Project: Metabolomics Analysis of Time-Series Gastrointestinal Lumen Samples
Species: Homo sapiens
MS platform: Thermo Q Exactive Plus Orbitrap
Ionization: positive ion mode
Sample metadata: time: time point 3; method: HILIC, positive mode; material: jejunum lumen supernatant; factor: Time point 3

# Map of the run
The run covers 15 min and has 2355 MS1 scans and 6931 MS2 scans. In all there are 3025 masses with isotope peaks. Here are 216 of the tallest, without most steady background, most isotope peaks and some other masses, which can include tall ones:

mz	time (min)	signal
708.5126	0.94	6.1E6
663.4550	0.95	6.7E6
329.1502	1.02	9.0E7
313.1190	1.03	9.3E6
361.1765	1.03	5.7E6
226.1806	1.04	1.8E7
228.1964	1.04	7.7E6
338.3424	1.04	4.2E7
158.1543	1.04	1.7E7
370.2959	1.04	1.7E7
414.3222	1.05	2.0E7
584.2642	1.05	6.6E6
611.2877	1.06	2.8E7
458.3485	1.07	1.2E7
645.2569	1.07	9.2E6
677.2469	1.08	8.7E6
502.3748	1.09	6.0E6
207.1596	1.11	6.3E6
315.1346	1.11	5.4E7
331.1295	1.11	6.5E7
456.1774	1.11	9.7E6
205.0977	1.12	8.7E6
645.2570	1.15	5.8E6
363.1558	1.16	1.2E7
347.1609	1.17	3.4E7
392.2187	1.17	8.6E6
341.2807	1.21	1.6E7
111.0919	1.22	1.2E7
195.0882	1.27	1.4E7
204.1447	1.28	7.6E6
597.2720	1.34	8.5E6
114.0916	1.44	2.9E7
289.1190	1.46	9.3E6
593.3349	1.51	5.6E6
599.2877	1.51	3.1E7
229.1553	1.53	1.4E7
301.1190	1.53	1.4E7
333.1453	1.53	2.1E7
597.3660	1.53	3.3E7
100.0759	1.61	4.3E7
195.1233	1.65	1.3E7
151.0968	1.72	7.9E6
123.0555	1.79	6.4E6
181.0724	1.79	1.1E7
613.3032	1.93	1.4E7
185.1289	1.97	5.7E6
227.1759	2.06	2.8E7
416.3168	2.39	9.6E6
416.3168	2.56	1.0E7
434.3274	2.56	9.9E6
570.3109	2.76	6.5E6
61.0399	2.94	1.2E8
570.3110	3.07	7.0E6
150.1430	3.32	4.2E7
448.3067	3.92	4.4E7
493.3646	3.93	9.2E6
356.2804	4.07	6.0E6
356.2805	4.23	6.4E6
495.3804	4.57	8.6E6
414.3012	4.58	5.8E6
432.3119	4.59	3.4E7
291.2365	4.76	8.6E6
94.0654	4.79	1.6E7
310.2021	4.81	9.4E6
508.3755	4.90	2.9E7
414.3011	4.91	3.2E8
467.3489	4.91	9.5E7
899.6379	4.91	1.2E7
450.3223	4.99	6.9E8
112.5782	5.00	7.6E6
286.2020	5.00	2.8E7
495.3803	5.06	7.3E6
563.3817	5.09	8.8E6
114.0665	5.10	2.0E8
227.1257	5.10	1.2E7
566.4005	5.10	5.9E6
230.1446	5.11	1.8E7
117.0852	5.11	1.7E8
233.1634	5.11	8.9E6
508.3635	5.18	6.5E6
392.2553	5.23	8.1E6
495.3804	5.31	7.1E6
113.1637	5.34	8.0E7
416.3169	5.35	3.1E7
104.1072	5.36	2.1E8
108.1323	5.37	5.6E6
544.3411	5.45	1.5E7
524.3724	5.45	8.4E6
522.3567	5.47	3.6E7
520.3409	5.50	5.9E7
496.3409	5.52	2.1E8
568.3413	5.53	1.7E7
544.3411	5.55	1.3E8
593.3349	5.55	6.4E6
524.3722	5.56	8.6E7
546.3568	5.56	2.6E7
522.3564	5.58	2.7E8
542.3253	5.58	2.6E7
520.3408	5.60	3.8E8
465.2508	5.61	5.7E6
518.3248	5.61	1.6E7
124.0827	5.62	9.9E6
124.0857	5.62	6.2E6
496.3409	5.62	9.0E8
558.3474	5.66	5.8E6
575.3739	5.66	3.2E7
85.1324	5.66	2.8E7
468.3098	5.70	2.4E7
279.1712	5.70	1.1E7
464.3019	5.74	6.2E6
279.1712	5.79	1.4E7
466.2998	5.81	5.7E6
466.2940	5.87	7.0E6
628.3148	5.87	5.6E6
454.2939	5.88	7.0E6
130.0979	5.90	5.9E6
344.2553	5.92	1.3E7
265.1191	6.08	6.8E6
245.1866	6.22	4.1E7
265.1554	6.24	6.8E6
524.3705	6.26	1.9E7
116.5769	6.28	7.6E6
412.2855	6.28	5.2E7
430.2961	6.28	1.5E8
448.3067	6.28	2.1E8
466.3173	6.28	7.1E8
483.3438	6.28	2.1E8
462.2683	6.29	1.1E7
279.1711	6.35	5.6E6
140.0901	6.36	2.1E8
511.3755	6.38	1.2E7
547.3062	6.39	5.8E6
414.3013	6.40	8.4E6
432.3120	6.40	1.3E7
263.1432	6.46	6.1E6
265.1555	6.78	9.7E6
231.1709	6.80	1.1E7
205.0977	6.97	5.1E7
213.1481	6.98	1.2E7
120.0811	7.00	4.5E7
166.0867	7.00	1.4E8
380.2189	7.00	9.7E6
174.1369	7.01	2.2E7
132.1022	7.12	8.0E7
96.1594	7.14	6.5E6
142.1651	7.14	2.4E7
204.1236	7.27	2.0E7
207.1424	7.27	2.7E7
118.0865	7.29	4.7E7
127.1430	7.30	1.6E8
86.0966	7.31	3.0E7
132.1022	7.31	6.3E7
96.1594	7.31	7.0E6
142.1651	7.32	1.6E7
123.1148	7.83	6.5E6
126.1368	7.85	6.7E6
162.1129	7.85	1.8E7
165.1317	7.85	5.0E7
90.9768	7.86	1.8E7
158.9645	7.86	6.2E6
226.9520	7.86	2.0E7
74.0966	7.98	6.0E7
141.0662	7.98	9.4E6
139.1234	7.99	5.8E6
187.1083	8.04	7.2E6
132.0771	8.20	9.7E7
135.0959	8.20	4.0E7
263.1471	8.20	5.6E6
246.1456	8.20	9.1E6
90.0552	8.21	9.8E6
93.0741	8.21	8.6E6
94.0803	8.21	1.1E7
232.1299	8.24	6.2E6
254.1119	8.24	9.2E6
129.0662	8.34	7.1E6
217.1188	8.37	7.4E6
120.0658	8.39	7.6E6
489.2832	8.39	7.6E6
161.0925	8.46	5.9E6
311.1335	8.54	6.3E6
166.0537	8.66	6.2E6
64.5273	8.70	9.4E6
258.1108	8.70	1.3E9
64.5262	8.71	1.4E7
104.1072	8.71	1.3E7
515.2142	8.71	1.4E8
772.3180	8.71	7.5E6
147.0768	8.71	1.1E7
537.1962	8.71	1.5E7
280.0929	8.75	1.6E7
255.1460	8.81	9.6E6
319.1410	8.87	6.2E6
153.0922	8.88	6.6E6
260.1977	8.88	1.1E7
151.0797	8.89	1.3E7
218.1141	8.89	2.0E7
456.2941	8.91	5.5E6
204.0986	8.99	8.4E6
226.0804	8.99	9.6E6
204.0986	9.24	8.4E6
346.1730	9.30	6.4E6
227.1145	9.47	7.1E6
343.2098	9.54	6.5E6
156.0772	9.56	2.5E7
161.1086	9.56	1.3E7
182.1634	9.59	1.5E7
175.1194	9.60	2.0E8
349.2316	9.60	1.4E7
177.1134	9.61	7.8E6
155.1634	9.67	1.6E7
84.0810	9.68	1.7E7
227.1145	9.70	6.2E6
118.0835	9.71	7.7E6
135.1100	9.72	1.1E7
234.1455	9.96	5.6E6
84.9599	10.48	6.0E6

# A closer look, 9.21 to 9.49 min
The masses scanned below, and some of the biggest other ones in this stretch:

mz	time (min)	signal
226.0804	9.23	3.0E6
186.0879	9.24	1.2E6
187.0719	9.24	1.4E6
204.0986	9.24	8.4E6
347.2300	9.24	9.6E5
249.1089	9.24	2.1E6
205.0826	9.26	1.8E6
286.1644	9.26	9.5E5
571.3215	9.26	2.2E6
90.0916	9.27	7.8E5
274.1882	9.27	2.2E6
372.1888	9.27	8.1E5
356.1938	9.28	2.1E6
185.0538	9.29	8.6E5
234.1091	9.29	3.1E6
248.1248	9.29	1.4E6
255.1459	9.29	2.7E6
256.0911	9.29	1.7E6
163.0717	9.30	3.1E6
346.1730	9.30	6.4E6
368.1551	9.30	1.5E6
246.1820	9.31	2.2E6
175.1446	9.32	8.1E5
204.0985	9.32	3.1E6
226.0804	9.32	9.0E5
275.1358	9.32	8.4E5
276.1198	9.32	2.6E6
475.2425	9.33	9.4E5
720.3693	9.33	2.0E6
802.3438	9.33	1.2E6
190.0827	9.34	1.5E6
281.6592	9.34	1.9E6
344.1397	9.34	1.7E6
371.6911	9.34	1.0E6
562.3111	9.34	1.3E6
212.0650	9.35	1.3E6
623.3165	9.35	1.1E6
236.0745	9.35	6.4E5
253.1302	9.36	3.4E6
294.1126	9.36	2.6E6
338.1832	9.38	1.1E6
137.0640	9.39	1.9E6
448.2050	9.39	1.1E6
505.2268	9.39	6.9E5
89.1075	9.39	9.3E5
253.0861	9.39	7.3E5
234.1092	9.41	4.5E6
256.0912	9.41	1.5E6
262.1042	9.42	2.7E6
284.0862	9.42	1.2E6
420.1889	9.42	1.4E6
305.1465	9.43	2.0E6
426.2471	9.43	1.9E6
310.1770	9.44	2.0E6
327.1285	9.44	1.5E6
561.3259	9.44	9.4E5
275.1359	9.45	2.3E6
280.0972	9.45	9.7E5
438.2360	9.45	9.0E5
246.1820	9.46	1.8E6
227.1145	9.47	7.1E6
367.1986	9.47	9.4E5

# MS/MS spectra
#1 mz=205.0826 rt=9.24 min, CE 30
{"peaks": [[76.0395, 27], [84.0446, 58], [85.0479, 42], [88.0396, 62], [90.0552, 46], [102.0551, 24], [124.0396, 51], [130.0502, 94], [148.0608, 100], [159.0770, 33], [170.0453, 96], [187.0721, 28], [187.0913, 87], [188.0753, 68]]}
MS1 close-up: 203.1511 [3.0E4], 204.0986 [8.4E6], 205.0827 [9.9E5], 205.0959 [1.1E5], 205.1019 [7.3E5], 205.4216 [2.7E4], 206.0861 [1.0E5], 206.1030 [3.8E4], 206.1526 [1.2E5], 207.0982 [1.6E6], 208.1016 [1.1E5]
Likely glycyl-glutamate, NCC(=O)NC(CCC(=O)O)C(=O)O or a close isomer (C7H12N2O5, [M+H]+).
Peak formulas, by exact mass: 76.0395 C2H6NO2+ (C5H7NO3 lost); 84.0446 C4H6NO+ (C3H7NO4 lost); 88.0396 C3H6NO2+ (C4H7NO3 lost); 90.0552 C3H8NO2+ (C4H5NO3 lost); 102.0551 C4H8NO2+ (C3H5NO3 lost); 124.0396 C6H6NO2+; 130.0502 C5H8NO3+ (C2H5NO2 lost); 148.0608 C5H10NO4+ (C2H3NO lost); 159.0770 C6H11N2O3+ (CH2O2 lost); 170.0453 C7H8NO4+ (H2O + NH3 lost); 187.0721 C7H11N2O4+ (H2O lost)

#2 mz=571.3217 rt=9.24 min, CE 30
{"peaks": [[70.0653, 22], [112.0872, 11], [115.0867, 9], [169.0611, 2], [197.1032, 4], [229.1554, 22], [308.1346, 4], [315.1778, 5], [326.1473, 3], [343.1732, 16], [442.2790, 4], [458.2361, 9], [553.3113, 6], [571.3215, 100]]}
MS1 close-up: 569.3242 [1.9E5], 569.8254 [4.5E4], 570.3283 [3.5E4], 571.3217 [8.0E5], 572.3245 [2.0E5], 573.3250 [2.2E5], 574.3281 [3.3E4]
Likely formula C24H42N8O8 ([M+H]+, ion C24H43N8O8+). Class: Polypeptides.
Peak formulas, by exact mass: 70.0653 C4H8N+; 112.0872 C5H10N3+; 115.0867 C5H11N2O+; 169.0611 C7H9N2O3+; 229.1554 C11H21N2O3+; 308.1346 C12H22NO8+; 326.1473 C13H20N5O5+; 343.1732 C13H23N6O5+; 442.2790 C19H36N7O5+ (C5H7NO3 lost); 458.2361 C18H32N7O7+ (C6H11NO lost); 553.3113 C24H41N8O7+ (H2O lost); 571.3215 C24H43N8O8+ (precursor)

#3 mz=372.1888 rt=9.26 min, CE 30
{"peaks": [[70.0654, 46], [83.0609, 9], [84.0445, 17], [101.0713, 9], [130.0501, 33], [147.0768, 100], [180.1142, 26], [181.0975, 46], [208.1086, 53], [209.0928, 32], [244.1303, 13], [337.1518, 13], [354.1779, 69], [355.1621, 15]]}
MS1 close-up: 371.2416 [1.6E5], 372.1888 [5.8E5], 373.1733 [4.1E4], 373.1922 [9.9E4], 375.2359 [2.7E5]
Likely formula C15H25N5O6 ([M+H]+, ion C15H26N5O6+).
Peak formulas, by exact mass: 70.0654 C4H8N+; 83.0609 C4H7N2+; 84.0445 C4H6NO+; 101.0713 C4H9N2O+; 130.0501 C5H8NO3+; 147.0768 C5H11N2O3+; 180.1142 C9H14N3O+ (C6H12N2O5 lost); 181.0975 C9H13N2O2+ (C6H13N3O4 lost); 208.1086 C10H14N3O2+ (C5H12N2O4 lost); 209.0928 C10H13N2O3+ (C5H13N3O3 lost); 244.1303 C10H18N3O4+ (C5H8N2O2 lost); 337.1518 C15H21N4O5+ (H2O + NH3 lost); 354.1779 C15H24N5O5+ (H2O lost); 355.1621 C15H23N4O6+ (NH3 lost)
Chance of each structure for C15H25N5O6 [M+H]+: Gln-Gln-Pro, NC(=O)CCC(N)C(=O)NC(CCC(N)=O)C(=O)N1CCCC1C(=O)O: 0.14; Gln-Pro-Gln, NC(=O)CCC(N)C(=O)N1CCCC1C(=O)NC(CCC(N)=O)C(=O)O: 0.04; none of these: 0.82

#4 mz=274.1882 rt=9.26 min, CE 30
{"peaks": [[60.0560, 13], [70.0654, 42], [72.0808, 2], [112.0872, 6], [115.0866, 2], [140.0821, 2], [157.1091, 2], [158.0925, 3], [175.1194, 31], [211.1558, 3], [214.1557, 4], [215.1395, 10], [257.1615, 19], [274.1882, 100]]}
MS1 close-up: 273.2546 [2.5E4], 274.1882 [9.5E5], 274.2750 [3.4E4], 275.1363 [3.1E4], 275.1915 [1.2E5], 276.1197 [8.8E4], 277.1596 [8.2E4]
Likely formula C11H23N5O3 ([M+H]+, ion C11H24N5O3+). Class: Carboxylic acids and derivatives.
Peak formulas, by exact mass: 70.0654 C4H8N+; 72.0808 C4H10N+; 112.0872 C5H10N3+ (C6H14N2O3 lost); 115.0866 C5H11N2O+ (C6H13N3O2 lost); 157.1091 C6H13N4O+ (C5H11NO2 lost); 158.0925 C6H12N3O2+ (C5H12N2O lost); 175.1194 C6H15N4O2+ (C5H9NO lost); 211.1558 C10H19N4O+ (CH5NO2 lost); 214.1557 C10H20N3O2+ (CH4N2O lost); 215.1395 C10H19N2O3+ (CH5N3 lost); 257.1615 C11H21N4O3+ (NH3 lost); 274.1882 C11H24N5O3+ (precursor)
Chance of each structure for C11H23N5O3 [M+H]+: Arg-Val, CC(C)C(NC(=O)C(N)CCCNC(=N)N)C(=O)O: 0.20; none of these: 0.80

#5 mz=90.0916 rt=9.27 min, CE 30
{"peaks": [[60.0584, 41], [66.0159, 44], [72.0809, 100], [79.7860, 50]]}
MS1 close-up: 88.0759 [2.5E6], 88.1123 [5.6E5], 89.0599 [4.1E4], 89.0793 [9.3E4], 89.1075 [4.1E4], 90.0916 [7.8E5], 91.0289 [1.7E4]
Likely formula C4H11NO ([M+H]+, ion C4H12NO+).

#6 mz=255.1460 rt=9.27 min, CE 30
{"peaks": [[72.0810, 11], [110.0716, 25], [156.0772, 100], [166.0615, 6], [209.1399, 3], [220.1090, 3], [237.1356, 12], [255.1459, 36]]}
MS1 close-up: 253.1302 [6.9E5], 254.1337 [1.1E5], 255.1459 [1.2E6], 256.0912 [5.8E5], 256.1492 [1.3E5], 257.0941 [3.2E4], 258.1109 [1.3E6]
[M+H]+ of C11H18N4O3; a weak lead is valylhistidine, CC(C)C(N)C(=O)NC(Cc1cnc[nH]1)C(=O)O or something close to it.
Peak formulas, by exact mass: 72.0810 C4H10N+ (C7H9N3O3 lost); 110.0716 C5H8N3+ (C6H11NO3 lost); 156.0772 C6H10N3O2+ (C5H9NO lost); 166.0615 C7H8N3O2+ (C4H11NO lost); 237.1356 C11H17N4O2+ (H2O lost); 255.1459 C11H19N4O3+ (precursor)

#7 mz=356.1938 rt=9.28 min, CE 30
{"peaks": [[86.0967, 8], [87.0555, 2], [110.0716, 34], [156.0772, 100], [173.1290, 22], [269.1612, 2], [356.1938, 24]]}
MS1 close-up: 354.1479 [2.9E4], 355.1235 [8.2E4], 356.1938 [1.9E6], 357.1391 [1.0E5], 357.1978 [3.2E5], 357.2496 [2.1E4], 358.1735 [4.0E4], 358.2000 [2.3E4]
[M+H]+ of C15H25N5O5; a weak lead is CC(C)CC(N)C(=O)NC(CO)C(=O)NC(Cc1cnc[nH]1)C(=O)O or something close to it.
Peak formulas, by exact mass: 86.0967 C5H12N+; 110.0716 C5H8N3+; 156.0772 C6H10N3O2+; 173.1290 C8H17N2O2+ (C7H9N3O3 lost); 356.1938 C15H26N5O5+ (precursor)
Chance of each structure for C15H25N5O5 [M+H]+: CC(C)CC(N)C(=O)NC(CO)C(=O)NC(Cc1cnc[nH]1)C(=O)O: 0.09; CCC(C)C(N)C(=O)NC(CO)C(=O)NC(Cc1cnc[nH]1)C(=O)O: 0.03; none of these: 0.88

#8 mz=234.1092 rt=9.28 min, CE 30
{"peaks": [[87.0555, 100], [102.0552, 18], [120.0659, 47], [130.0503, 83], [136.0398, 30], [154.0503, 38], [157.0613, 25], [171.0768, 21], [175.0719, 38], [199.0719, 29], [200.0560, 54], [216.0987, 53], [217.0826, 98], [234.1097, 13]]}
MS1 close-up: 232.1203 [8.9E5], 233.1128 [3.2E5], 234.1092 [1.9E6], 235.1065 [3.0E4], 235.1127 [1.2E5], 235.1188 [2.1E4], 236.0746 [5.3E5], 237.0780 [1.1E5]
[M+H]+ of C8H15N3O5; a weak lead is Asn-Thr, CC(O)C(NC(=O)C(N)CC(N)=O)C(=O)O or something close to it.
Peak formulas, by exact mass: 87.0555 C3H7N2O+ (C5H9NO4 lost); 102.0552 C4H8NO2+ (C4H8N2O3 lost); 120.0659 C4H10NO3+ (C4H6N2O2 lost); 130.0503 C5H8NO3+ (C3H8N2O2 lost); 136.0398 C7H6NO2+; 154.0503 C7H8NO3+; 157.0613 C6H9N2O3+ (C2H7NO2 lost); 171.0768 C7H11N2O3+ (CH5NO2 lost); 175.0719 C6H11N2O4+ (C2H5NO lost); 199.0719 C8H11N2O4+ (H2O + NH3 lost); 216.0987 C8H14N3O4+ (H2O lost); 217.0826 C8H13N2O5+ (NH3 lost); 234.1097 C8H16N3O5+ (precursor)

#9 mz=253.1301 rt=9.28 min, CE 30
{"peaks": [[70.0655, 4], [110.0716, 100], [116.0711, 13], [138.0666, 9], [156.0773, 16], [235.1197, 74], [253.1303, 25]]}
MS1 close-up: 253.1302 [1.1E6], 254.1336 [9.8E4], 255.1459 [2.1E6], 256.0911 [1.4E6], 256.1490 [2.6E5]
[M+H]+ of C11H16N4O3; a weak lead is Histidylproline, NC(Cc1c[nH]cn1)C(=O)N1CCCC1C(=O)O or something close to it.
Peak formulas, by exact mass: 70.0655 C4H8N+ (C7H9N3O3 lost); 110.0716 C5H8N3+ (C6H9NO3 lost); 116.0711 C5H10NO2+ (C6H7N3O lost); 138.0666 C6H8N3O+ (C5H9NO2 lost); 156.0773 C6H10N3O2+ (C5H7NO lost); 235.1197 C11H15N4O2+ (H2O lost); 253.1303 C11H17N4O3+ (precursor)

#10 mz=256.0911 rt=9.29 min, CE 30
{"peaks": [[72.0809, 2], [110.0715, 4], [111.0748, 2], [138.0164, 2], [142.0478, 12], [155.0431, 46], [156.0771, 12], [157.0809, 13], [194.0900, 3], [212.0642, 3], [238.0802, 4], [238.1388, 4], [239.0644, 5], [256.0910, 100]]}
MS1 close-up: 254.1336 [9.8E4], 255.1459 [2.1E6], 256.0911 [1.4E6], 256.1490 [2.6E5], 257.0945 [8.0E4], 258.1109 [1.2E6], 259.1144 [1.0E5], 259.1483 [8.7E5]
Comes out with scan 8, and the two masses fit one molecule, C8H15N3O5, as [M+H]+ there and [M+Na]+ here. So this ion is probably C8H15N3NaO5+.
Peak formulas, by exact mass: 72.0809 C4H10N+ (C4H5N2NaO5 lost); 110.0715 C5H8N3+ (C3H7NaO5 lost); 138.0164 C4H5NNaO3+ (C4H10N2O2 lost); 142.0478 C4H9NNaO3+ (C4H6N2O2 lost); 155.0431 C4H8N2NaO3+ (C4H7NO2 lost); 156.0771 C6H10N3O2+ (C2H5NaO3 lost); 194.0900 C7H13N3NaO2+ (CH2O3 lost); 212.0642 C6H11N3NaO4+ (C2H4O lost); 238.0802 C8H13N3NaO4+ (H2O lost); 239.0644 C8H12N2NaO5+ (NH3 lost); 256.0910 C8H15N3NaO5+ (precursor)
Chance of each structure for C8H15N3O5 [M+Na]+: Asn-Thr, CC(O)C(NC(=O)C(N)CC(N)=O)C(=O)O: 0.15; none of these: 0.85

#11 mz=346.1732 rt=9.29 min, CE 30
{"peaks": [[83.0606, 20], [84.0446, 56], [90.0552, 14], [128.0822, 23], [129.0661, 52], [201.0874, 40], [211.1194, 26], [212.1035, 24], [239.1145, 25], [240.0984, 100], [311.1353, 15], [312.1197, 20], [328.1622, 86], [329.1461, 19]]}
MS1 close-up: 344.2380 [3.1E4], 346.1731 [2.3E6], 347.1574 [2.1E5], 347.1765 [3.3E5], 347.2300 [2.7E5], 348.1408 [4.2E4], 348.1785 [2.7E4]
[M+H]+ of C13H23N5O6; a weak lead is Gln-Gln-Ala, CC(NC(=O)C(CCC(N)=O)NC(=O)C(N)CCC(N)=O)C(=O)O or something close to it.
Peak formulas, by exact mass: 83.0606 C4H7N2+; 84.0446 C4H6NO+; 90.0552 C3H8NO2+; 128.0822 C5H10N3O+; 129.0661 C5H9N2O2+; 201.0874 C8H13N2O4+ (C5H11N3O2 lost); 211.1194 C9H15N4O2+ (C4H9NO4 lost); 212.1035 C9H14N3O3+ (C4H10N2O3 lost); 239.1145 C10H15N4O3+ (C3H9NO3 lost); 240.0984 C10H14N3O4+ (C3H10N2O2 lost); 311.1353 C13H19N4O5+ (H2O + NH3 lost); 328.1622 C13H22N5O5+ (H2O lost); 329.1461 C13H21N4O6+ (NH3 lost)
Chance of each structure for C13H23N5O6 [M+H]+: Gln-Gln-Ala, CC(NC(=O)C(CCC(N)=O)NC(=O)C(N)CCC(N)=O)C(=O)O: 0.35; none of these: 0.65

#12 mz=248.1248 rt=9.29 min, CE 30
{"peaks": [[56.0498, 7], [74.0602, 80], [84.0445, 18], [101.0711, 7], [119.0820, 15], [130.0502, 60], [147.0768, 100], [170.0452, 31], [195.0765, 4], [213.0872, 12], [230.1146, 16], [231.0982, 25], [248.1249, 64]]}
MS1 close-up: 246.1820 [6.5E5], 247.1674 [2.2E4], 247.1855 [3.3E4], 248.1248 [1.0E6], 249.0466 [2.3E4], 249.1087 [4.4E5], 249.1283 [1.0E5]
[M+H]+ of C9H17N3O5; a weak lead is H-thr-gln-oh, CC(O)C(N)C(=O)NC(CCC(N)=O)C(=O)O or something close to it.
Peak formulas, by exact mass: 56.0498 C3H6N+ (C6H12N2O5 lost); 74.0602 C3H8NO+ (C6H10N2O4 lost); 84.0445 C4H6NO+ (C5H12N2O4 lost); 101.0711 C4H9N2O+ (C5H9NO4 lost); 119.0820 C4H11N2O2+ (C5H7NO3 lost); 130.0502 C5H8NO3+ (C4H10N2O2 lost); 147.0768 C5H11N2O3+ (C4H7NO2 lost); 170.0452 C7H8NO4+; 213.0872 C9H13N2O4+ (H2O + NH3 lost); 230.1146 C9H16N3O4+ (H2O lost); 231.0982 C9H15N2O5+ (NH3 lost); 248.1249 C9H18N3O5+ (precursor)

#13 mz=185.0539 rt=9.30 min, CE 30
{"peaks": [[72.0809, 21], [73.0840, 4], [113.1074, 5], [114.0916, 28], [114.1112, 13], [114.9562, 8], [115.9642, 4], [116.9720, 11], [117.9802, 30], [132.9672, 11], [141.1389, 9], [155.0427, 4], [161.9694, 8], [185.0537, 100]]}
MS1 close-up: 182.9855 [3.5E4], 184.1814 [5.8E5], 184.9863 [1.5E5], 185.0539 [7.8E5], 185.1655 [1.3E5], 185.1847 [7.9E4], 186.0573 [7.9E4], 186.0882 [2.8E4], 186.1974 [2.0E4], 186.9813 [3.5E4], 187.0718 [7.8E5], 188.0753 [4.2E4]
Mass differences fit CH2O to 155.0427. Formula: undetermined. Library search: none.

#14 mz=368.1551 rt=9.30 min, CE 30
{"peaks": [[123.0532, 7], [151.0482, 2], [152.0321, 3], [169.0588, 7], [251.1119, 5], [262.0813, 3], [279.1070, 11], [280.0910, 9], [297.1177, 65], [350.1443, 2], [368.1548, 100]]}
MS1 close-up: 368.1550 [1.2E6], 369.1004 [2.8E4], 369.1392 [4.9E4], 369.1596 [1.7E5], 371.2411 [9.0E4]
Elutes with scan 11, and the two masses fit one molecule, C13H23N5O6, as [M+H]+ there and [M+Na]+ here. [M+Na]+ of C13H23N5O6; a weak lead is Gln-Gln-Ala, CC(NC(=O)C(CCC(N)=O)NC(=O)C(N)CCC(N)=O)C(=O)O or something close to it. Another ion of the same compound would help confirm this.
Peak formulas, by exact mass: 123.0532 C4H8N2NaO+; 152.0321 C5H7NNaO3+; 169.0588 C5H10N2NaO3+ (C8H13N3O3 lost); 251.1119 C9H16N4NaO3+ (C4H7NO3 lost); 262.0813 C10H13N3NaO4+ (C3H10N2O2 lost); 279.1070 C10H16N4NaO4+ (C3H7NO2 lost); 280.0910 C10H15N3NaO5+ (C3H8N2O lost); 297.1177 C10H18N4NaO5+ (C3H5NO lost); 368.1548 C13H23N5NaO6+ (precursor)

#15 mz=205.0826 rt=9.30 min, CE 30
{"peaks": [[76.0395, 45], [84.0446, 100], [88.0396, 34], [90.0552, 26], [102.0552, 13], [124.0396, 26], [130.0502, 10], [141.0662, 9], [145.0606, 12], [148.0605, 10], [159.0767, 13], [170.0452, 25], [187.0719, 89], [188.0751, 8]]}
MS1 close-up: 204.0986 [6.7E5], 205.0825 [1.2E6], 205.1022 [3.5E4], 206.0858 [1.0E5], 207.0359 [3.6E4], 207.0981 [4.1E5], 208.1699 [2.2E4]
[M+H]+ of C7H12N2O5; a weak lead is NC(CCC(=O)O)C(=O)NCC(=O)O or something close to it. Class: Carboxylic acids and derivatives.
Peak formulas, by exact mass: 76.0395 C2H6NO2+ (C5H7NO3 lost); 84.0446 C4H6NO+ (C3H7NO4 lost); 88.0396 C3H6NO2+ (C4H7NO3 lost); 90.0552 C3H8NO2+ (C4H5NO3 lost); 102.0552 C4H8NO2+ (C3H5NO3 lost); 124.0396 C6H6NO2+; 130.0502 C5H8NO3+ (C2H5NO2 lost); 141.0662 C6H9N2O2+ (CH2O2 + H2O lost); 145.0606 C5H9N2O3+ (C2H4O2 lost); 148.0605 C5H10NO4+ (C2H3NO lost); 159.0767 C6H11N2O3+ (CH2O2 lost); 170.0452 C7H8NO4+ (H2O + NH3 lost); 187.0719 C7H11N2O4+ (H2O lost)

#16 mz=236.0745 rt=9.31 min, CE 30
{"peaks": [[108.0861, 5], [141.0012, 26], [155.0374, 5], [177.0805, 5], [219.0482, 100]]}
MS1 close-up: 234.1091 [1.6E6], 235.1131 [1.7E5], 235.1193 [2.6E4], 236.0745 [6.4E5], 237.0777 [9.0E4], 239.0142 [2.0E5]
Tentative composition C12H14NO2S+.
Peak formulas, by exact mass: 141.0012 C6H5O2S+ (C6H9N lost); 219.0482 C12H11O2S+ (NH3 lost)

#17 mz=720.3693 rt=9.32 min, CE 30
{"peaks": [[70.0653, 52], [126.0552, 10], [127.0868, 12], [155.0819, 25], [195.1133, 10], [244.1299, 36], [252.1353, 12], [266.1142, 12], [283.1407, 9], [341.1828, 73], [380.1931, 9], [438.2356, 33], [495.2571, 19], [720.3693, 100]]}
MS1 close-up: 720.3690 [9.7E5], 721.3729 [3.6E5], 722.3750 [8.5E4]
Likely formula C32H49N9O10 ([M+H]+, ion C32H50N9O10+).
Peak formulas, by exact mass: 70.0653 C4H8N+; 126.0552 C6H8NO2+; 127.0868 C6H11N2O+; 155.0819 C7H11N2O2+; 195.1133 C10H15N2O2+; 244.1299 C10H18N3O4+; 252.1353 C12H18N3O3+; 266.1142 C12H16N3O4+; 283.1407 C12H19N4O4+; 341.1828 C15H25N4O5+; 495.2571 C22H35N6O7+; 720.3693 C32H50N9O10+ (precursor)
Chance of each structure for C32H49N9O10 [M+H]+: NC(=O)CCC(NC(=O)C1CCCN1C(=O)C1CCCN1C(=O)C1CCCN1C(=O)CNC(=O)C(CCC(N)=O)NC(=O)C1CCCN1)C(=O)O (in silico): 0.10; none of these: 0.90

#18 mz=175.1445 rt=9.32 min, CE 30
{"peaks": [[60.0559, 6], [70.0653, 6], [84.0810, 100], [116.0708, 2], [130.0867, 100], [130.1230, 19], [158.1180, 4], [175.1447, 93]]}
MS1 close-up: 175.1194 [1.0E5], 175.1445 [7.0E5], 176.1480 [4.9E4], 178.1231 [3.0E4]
Likely formula C8H18N2O2 ([M+H]+, ion C8H19N2O2+). Class: Carboxylic acids and derivatives.
Peak formulas, by exact mass: 70.0653 C4H8N+ (C4H11NO2 lost); 84.0810 C5H10N+ (C3H9NO2 lost); 130.0867 C6H12NO2+ (C2H7N lost); 130.1230 C7H16NO+ (CH3NO lost); 175.1447 C8H19N2O2+ (precursor)
Chance of each structure for C8H18N2O2 [M+H]+: N6,N6-Dimethyllysine, CN(C)CCCCC(N)C(=O)O: 0.38; 2-amino-6-(ethylamino)hexanoic acid, CCNCCCCC(N)C(=O)O: 0.05; none of these: 0.57

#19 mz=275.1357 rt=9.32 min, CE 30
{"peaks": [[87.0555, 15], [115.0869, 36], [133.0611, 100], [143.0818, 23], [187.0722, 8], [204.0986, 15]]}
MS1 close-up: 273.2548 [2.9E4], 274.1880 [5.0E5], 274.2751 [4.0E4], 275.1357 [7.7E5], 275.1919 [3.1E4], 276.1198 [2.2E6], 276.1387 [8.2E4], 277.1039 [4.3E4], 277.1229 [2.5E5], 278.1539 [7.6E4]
[M+H]+ of C10H18N4O5; a weak lead is Ala-Ala-Asn, CC(N)C(=O)NC(C)C(=O)NC(CC(N)=O)C(=O)O or something close to it. Class: Polypeptides.
Peak formulas, by exact mass: 87.0555 C3H7N2O+ (C7H12N2O4 lost); 115.0869 C5H11N2O+ (C5H8N2O4 lost); 133.0611 C4H9N2O3+ (C6H10N2O2 lost); 143.0818 C6H11N2O2+ (C4H8N2O3 lost); 187.0722 C7H11N2O4+ (C3H8N2O lost); 204.0986 C7H14N3O4+ (C3H5NO lost)

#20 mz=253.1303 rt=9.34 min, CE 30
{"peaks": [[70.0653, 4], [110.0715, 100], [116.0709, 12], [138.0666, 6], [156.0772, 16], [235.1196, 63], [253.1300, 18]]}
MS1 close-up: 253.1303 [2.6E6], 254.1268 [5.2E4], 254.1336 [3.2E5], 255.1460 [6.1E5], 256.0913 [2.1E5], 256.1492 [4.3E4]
[M+H]+ of C11H16N4O3; a weak lead is Histidylproline, NC(Cc1c[nH]cn1)C(=O)N1CCCC1C(=O)O or something close to it.
Peak formulas, by exact mass: 70.0653 C4H8N+ (C7H9N3O3 lost); 110.0715 C5H8N3+ (C6H9NO3 lost); 116.0709 C5H10NO2+ (C6H7N3O lost); 138.0666 C6H8N3O+ (C5H9NO2 lost); 156.0772 C6H10N3O2+ (C5H7NO lost); 235.1196 C11H15N4O2+ (H2O lost); 253.1300 C11H17N4O3+ (precursor)

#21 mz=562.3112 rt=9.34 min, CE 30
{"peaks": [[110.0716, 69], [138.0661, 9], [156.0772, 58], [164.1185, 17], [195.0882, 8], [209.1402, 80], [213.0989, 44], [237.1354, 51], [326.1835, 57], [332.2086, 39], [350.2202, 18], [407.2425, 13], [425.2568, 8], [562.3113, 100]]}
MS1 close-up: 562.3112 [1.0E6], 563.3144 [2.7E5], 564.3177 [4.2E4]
Likely formula C25H39N9O6 ([M+H]+, ion C25H40N9O6+). Class: Polypeptides.
Peak formulas, by exact mass: 110.0716 C5H8N3+; 138.0661 C6H8N3O+; 156.0772 C6H10N3O2+; 164.1185 C9H14N3+; 195.0882 C8H11N4O2+; 209.1402 C10H17N4O+; 213.0989 C8H13N4O3+; 237.1354 C11H17N4O2+; 332.2086 C17H26N5O2+; 350.2202 C17H28N5O3+; 407.2425 C21H33N3O5+•; 562.3113 C25H40N9O6+ (precursor)
Chance of each structure for C25H39N9O6 [M+H]+: CC(C)CC(NC(=O)C(NC(=O)C(N)Cc1cnc[nH]1)C(C)C)C(=O)NCC(=O)NC(Cc1cnc[nH]1)C(=O)O (in silico): 0.14; CCC(C)C(NC(=O)C(NC(=O)C(N)Cc1cnc[nH]1)C(C)C)C(=O)NCC(=O)NC(Cc1cnc[nH]1)C(=O)O (in silico): 0.04; none of these: 0.82

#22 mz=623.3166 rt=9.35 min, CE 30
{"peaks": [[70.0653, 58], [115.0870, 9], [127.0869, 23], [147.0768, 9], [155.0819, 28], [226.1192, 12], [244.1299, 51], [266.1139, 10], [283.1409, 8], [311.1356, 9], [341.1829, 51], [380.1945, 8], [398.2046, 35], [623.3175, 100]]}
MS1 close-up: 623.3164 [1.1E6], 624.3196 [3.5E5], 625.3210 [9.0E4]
Tentative composition C27H43N8O9+.
Peak formulas, by exact mass: 70.0653 C4H8N+; 115.0870 C5H11N2O+; 127.0869 C6H11N2O+; 147.0768 C5H11N2O3+; 155.0819 C7H11N2O2+; 226.1192 C10H16N3O3+; 244.1299 C10H18N3O4+; 266.1139 C12H16N3O4+; 283.1409 C12H19N4O4+; 311.1356 C13H19N4O5+; 341.1829 C15H25N4O5+; 380.1945 C17H26N5O5+; 398.2046 C17H28N5O6+; 623.3175 C27H43N8O9+ (precursor)

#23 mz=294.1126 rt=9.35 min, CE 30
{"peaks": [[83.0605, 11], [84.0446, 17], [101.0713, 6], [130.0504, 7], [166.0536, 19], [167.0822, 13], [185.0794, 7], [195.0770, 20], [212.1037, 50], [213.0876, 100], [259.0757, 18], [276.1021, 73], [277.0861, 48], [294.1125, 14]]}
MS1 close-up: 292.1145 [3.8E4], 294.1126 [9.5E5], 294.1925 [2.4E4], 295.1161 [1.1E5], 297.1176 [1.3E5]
Likely formula C10H19N3O5S ([M+H]+, ion C10H20N3O5S+). Class: Carboxylic acids and derivatives.
Peak formulas, by exact mass: 83.0605 C4H7N2+; 84.0446 C4H6NO+; 101.0713 C4H9N2O+ (C6H11NO4S lost); 130.0504 C5H8NO3+ (C5H12N2O2S lost); 166.0536 C5H12NO3S+ (C5H8N2O2 lost); 167.0822 C8H11N2O2+; 195.0770 C9H11N2O3+; 212.1037 C9H14N3O3+; 213.0876 C9H13N2O4+; 259.0757 C10H15N2O4S+ (H2O + NH3 lost); 276.1021 C10H18N3O4S+ (H2O lost); 277.0861 C10H17N2O5S+ (NH3 lost); 294.1125 C10H20N3O5S+ (precursor)
Chance of each structure for C10H19N3O5S [M+H]+: CS(=O)CCC(NC(=O)C(N)CCC(N)=O)C(=O)O: 0.18; none of these: 0.82

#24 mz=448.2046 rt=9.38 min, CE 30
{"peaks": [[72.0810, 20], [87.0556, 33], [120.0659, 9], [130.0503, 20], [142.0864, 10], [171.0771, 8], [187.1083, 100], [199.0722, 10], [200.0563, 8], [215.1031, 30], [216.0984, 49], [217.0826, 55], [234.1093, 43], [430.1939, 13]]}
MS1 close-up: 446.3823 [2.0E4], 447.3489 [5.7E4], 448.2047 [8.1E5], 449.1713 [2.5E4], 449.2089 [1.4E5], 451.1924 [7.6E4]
Likely formula C17H29N5O9 ([M+H]+, ion C17H30N5O9+).
Peak formulas, by exact mass: 72.0810 C4H10N+; 87.0556 C3H7N2O+; 120.0659 C4H10NO3+; 130.0503 C5H8NO3+; 142.0864 C7H12NO2+; 171.0771 C7H11N2O3+; 187.1083 C8H15N2O3+; 199.0722 C8H11N2O4+; 215.1031 C9H15N2O4+; 216.0984 C8H14N3O4+; 217.0826 C8H13N2O5+; 234.1093 C8H16N3O5+; 430.1939 C17H28N5O8+ (H2O lost)
Chance of each structure for C17H29N5O9 [M+H]+: CC(C)C(NC(=O)C(N)CC(=O)O)C(=O)NC(CC(N)=O)C(=O)NC(C(=O)O)C(C)O (in silico): 0.18; none of these: 0.82

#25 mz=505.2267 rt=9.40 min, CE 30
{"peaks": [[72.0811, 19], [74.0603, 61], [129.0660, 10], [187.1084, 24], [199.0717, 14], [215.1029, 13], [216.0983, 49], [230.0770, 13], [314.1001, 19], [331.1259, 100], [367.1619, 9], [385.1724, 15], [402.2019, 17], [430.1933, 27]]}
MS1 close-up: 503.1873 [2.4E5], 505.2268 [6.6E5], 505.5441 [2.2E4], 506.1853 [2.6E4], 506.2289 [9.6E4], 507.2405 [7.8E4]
Likely formula C19H32N6O10 ([M+H]+, ion C19H33N6O10+).
Peak formulas, by exact mass: 72.0811 C4H10N+; 74.0603 C3H8NO+; 129.0660 C5H9N2O2+; 187.1084 C8H15N2O3+; 199.0717 C8H11N2O4+; 215.1029 C9H15N2O4+; 216.0983 C8H14N3O4+; 230.0770 C8H12N3O5+; 314.1001 C14H18O8+•; 331.1259 C12H19N4O7+ (C7H14N2O3 lost); 367.1619 C16H23N4O6+ (C3H10N2O4 lost); 385.1724 C16H25N4O7+ (C3H8N2O3 lost); 430.1933 C17H28N5O8+ (C2H5NO2 lost)
Chance of each structure for C19H32N6O10 [M+H]+: CC(C)C(NC(=O)C(CC(=O)O)NC(=O)C(CC(N)=O)NC(=O)C(N)C(C)O)C(=O)NCC(=O)O (in silico): 0.20; none of these: 0.80

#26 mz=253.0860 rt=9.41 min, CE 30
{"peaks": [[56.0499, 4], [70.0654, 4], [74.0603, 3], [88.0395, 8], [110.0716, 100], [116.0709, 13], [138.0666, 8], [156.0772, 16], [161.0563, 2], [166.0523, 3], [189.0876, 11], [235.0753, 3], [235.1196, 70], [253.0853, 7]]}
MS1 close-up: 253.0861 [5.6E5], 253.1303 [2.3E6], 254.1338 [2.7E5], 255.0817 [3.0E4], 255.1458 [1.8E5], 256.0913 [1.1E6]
Small ions: 138.0666 C6H8N3O+, 116.0709 C5H10NO2+, 110.0716 C5H8N3+, 88.0395 C3H6NO2+. Commonly read as 110.0716 (histidine immonium), though other structures fit. Formula: undetermined. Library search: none. The spectrum may be mixed.

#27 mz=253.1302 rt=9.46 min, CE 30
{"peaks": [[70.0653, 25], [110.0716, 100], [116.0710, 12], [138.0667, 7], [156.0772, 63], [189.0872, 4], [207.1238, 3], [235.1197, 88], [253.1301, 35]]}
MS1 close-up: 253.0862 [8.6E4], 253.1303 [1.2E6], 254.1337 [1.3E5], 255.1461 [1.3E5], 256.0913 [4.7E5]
Likely Pro-His, O=C(O)C(Cc1cnc[nH]1)NC(=O)C1CCCN1 or a close isomer (C11H16N4O3, [M+H]+).
Peak formulas, by exact mass: 70.0653 C4H8N+ (C7H9N3O3 lost); 110.0716 C5H8N3+ (C6H9NO3 lost); 116.0710 C5H10NO2+ (C6H7N3O lost); 138.0667 C6H8N3O+ (C5H9NO2 lost); 156.0772 C6H10N3O2+ (C5H7NO lost); 235.1197 C11H15N4O2+ (H2O lost); 253.1301 C11H17N4O3+ (precursor)

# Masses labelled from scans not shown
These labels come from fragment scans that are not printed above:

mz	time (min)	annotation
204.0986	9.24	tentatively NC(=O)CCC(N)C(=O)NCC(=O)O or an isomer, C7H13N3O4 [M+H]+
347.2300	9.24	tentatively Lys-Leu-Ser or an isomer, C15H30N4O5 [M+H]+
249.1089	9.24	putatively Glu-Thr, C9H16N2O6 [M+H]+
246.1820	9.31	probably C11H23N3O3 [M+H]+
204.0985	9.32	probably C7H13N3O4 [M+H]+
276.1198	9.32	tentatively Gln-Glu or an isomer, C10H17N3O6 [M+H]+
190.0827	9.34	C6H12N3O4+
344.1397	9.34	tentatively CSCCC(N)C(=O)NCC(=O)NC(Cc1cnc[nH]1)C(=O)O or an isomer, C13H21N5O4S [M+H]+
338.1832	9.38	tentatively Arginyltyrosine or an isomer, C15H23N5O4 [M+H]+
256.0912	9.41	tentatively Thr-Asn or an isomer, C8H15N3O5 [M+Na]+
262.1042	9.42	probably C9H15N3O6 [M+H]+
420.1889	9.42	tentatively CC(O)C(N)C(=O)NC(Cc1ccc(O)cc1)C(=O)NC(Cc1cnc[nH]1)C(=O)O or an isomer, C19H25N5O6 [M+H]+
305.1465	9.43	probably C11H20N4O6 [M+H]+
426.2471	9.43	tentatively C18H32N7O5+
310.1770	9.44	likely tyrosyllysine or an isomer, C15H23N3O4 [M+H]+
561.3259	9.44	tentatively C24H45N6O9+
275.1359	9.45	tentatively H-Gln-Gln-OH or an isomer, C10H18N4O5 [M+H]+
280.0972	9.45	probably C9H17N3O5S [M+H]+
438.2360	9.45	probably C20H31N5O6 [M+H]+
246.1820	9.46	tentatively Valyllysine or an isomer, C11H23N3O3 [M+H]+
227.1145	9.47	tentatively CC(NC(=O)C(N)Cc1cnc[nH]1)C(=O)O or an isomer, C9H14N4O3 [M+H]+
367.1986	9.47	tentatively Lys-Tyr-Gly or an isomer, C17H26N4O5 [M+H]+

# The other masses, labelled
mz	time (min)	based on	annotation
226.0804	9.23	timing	probably [M+Na]+ of the molecule that gives 204.0986 (tentatively NC(=O)CCC(N)C(=O)NCC(=O)O or an isomer)
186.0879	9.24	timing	probably [M+H-H2O]+ of the molecule that gives 204.0986 (tentatively NC(=O)CCC(N)C(=O)NCC(=O)O or an isomer)
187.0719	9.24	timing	probably [M+H-H2O]+ of the molecule that gives 205.0826 (likely glycyl-glutamate or an isomer)
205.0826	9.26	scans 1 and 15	likely glycyl-glutamate or an isomer, C7H12N2O5 [M+H]+
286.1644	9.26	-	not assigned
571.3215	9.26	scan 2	probably C24H42N8O8 [M+H]+
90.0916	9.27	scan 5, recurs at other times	probably C4H11NO [M+H]+ (perhaps background, or a peak's tail)
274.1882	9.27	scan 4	probably C11H23N5O3 [M+H]+
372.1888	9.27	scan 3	probably C15H25N5O6 [M+H]+
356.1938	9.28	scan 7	tentatively CC(C)CC(N)C(=O)NC(CO)C(=O)NC(Cc1cnc[nH]1)C(=O)O or an isomer, C15H25N5O5 [M+H]+
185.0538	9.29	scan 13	not assigned
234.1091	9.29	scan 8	tentatively Asn-Thr or an isomer, C8H15N3O5 [M+H]+
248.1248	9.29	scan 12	tentatively H-thr-gln-oh or an isomer, C9H17N3O5 [M+H]+
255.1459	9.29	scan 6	tentatively valylhistidine or an isomer, C11H18N4O3 [M+H]+
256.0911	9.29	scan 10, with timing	probably [M+Na]+ of the molecule that gives 234.1091 (tentatively Asn-Thr or an isomer)
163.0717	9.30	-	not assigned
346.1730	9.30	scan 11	tentatively Gln-Gln-Ala or an isomer, C13H23N5O6 [M+H]+
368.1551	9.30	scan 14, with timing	probably [M+Na]+ of the molecule that gives 346.1730 (tentatively Gln-Gln-Ala or an isomer)
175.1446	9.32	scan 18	probably C8H18N2O2 [M+H]+
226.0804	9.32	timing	probably [M+Na]+ of the molecule that gives 204.0985 (C7H13N3O4)
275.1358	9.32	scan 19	tentatively Ala-Ala-Asn or an isomer, C10H18N4O5 [M+H]+
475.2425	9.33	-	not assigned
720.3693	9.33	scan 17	probably C32H49N9O10 [M+H]+
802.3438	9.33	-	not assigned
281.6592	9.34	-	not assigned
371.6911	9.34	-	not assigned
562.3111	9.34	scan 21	probably C25H39N9O6 [M+H]+
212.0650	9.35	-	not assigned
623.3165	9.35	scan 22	tentatively C27H43N8O9+
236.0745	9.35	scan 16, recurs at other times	tentatively C12H14NO2S+ (perhaps background, or a peak's tail)
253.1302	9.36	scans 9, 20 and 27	likely Pro-His or an isomer, C11H16N4O3 [M+H]+
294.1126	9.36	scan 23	probably C10H19N3O5S [M+H]+
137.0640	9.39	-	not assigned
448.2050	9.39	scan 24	probably C17H29N5O9 [M+H]+
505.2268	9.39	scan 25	probably C19H32N6O10 [M+H]+
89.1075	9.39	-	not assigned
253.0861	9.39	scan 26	not assigned
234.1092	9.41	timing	probably [M+H]+ of the molecule that gives 256.0912 (tentatively Thr-Asn or an isomer)
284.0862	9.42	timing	probably [M+Na]+ of the molecule that gives 262.1042 (C9H15N3O6)
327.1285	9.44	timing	probably [M+Na]+ of the molecule that gives 305.1465 (C11H20N4O6)

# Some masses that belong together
- At 9.24 min, 3 masses probably come from one molecule, tentatively NC(=O)CCC(N)C(=O)NCC(=O)O or an isomer (C7H13N3O4): 204.0986 [M+H]+, 226.0804 [M+Na]+ and 186.0879 [M+H-H2O]+.
- At 9.26 min, 2 masses probably come from one molecule, likely glycyl-glutamate or an isomer (C7H12N2O5): 205.0826 [M+H]+ and 187.0719 [M+H-H2O]+.
- At 9.29 min, 2 masses probably come from one molecule, tentatively Asn-Thr or an isomer (C8H15N3O5): 234.1091 [M+H]+ and 256.0911 [M+Na]+.
- At 9.30 min, 2 masses probably come from one molecule, tentatively Gln-Gln-Ala or an isomer (C13H23N5O6): 346.1730 [M+H]+ and 368.1551 [M+Na]+.
- At 9.32 min, 2 masses probably come from one molecule, C7H13N3O4: 204.0985 [M+H]+ and 226.0804 [M+Na]+.
- At 9.41 min, 2 masses probably come from one molecule, tentatively Thr-Asn or an isomer (C8H15N3O5): 256.0912 [M+Na]+ and 234.1092 [M+H]+.
- At 9.42 min, 2 masses probably come from one molecule, C9H15N3O6: 262.1042 [M+H]+ and 284.0862 [M+Na]+.
- At 9.43 min, 2 masses probably come from one molecule, C11H20N4O6: 305.1465 [M+H]+ and 327.1285 [M+Na]+.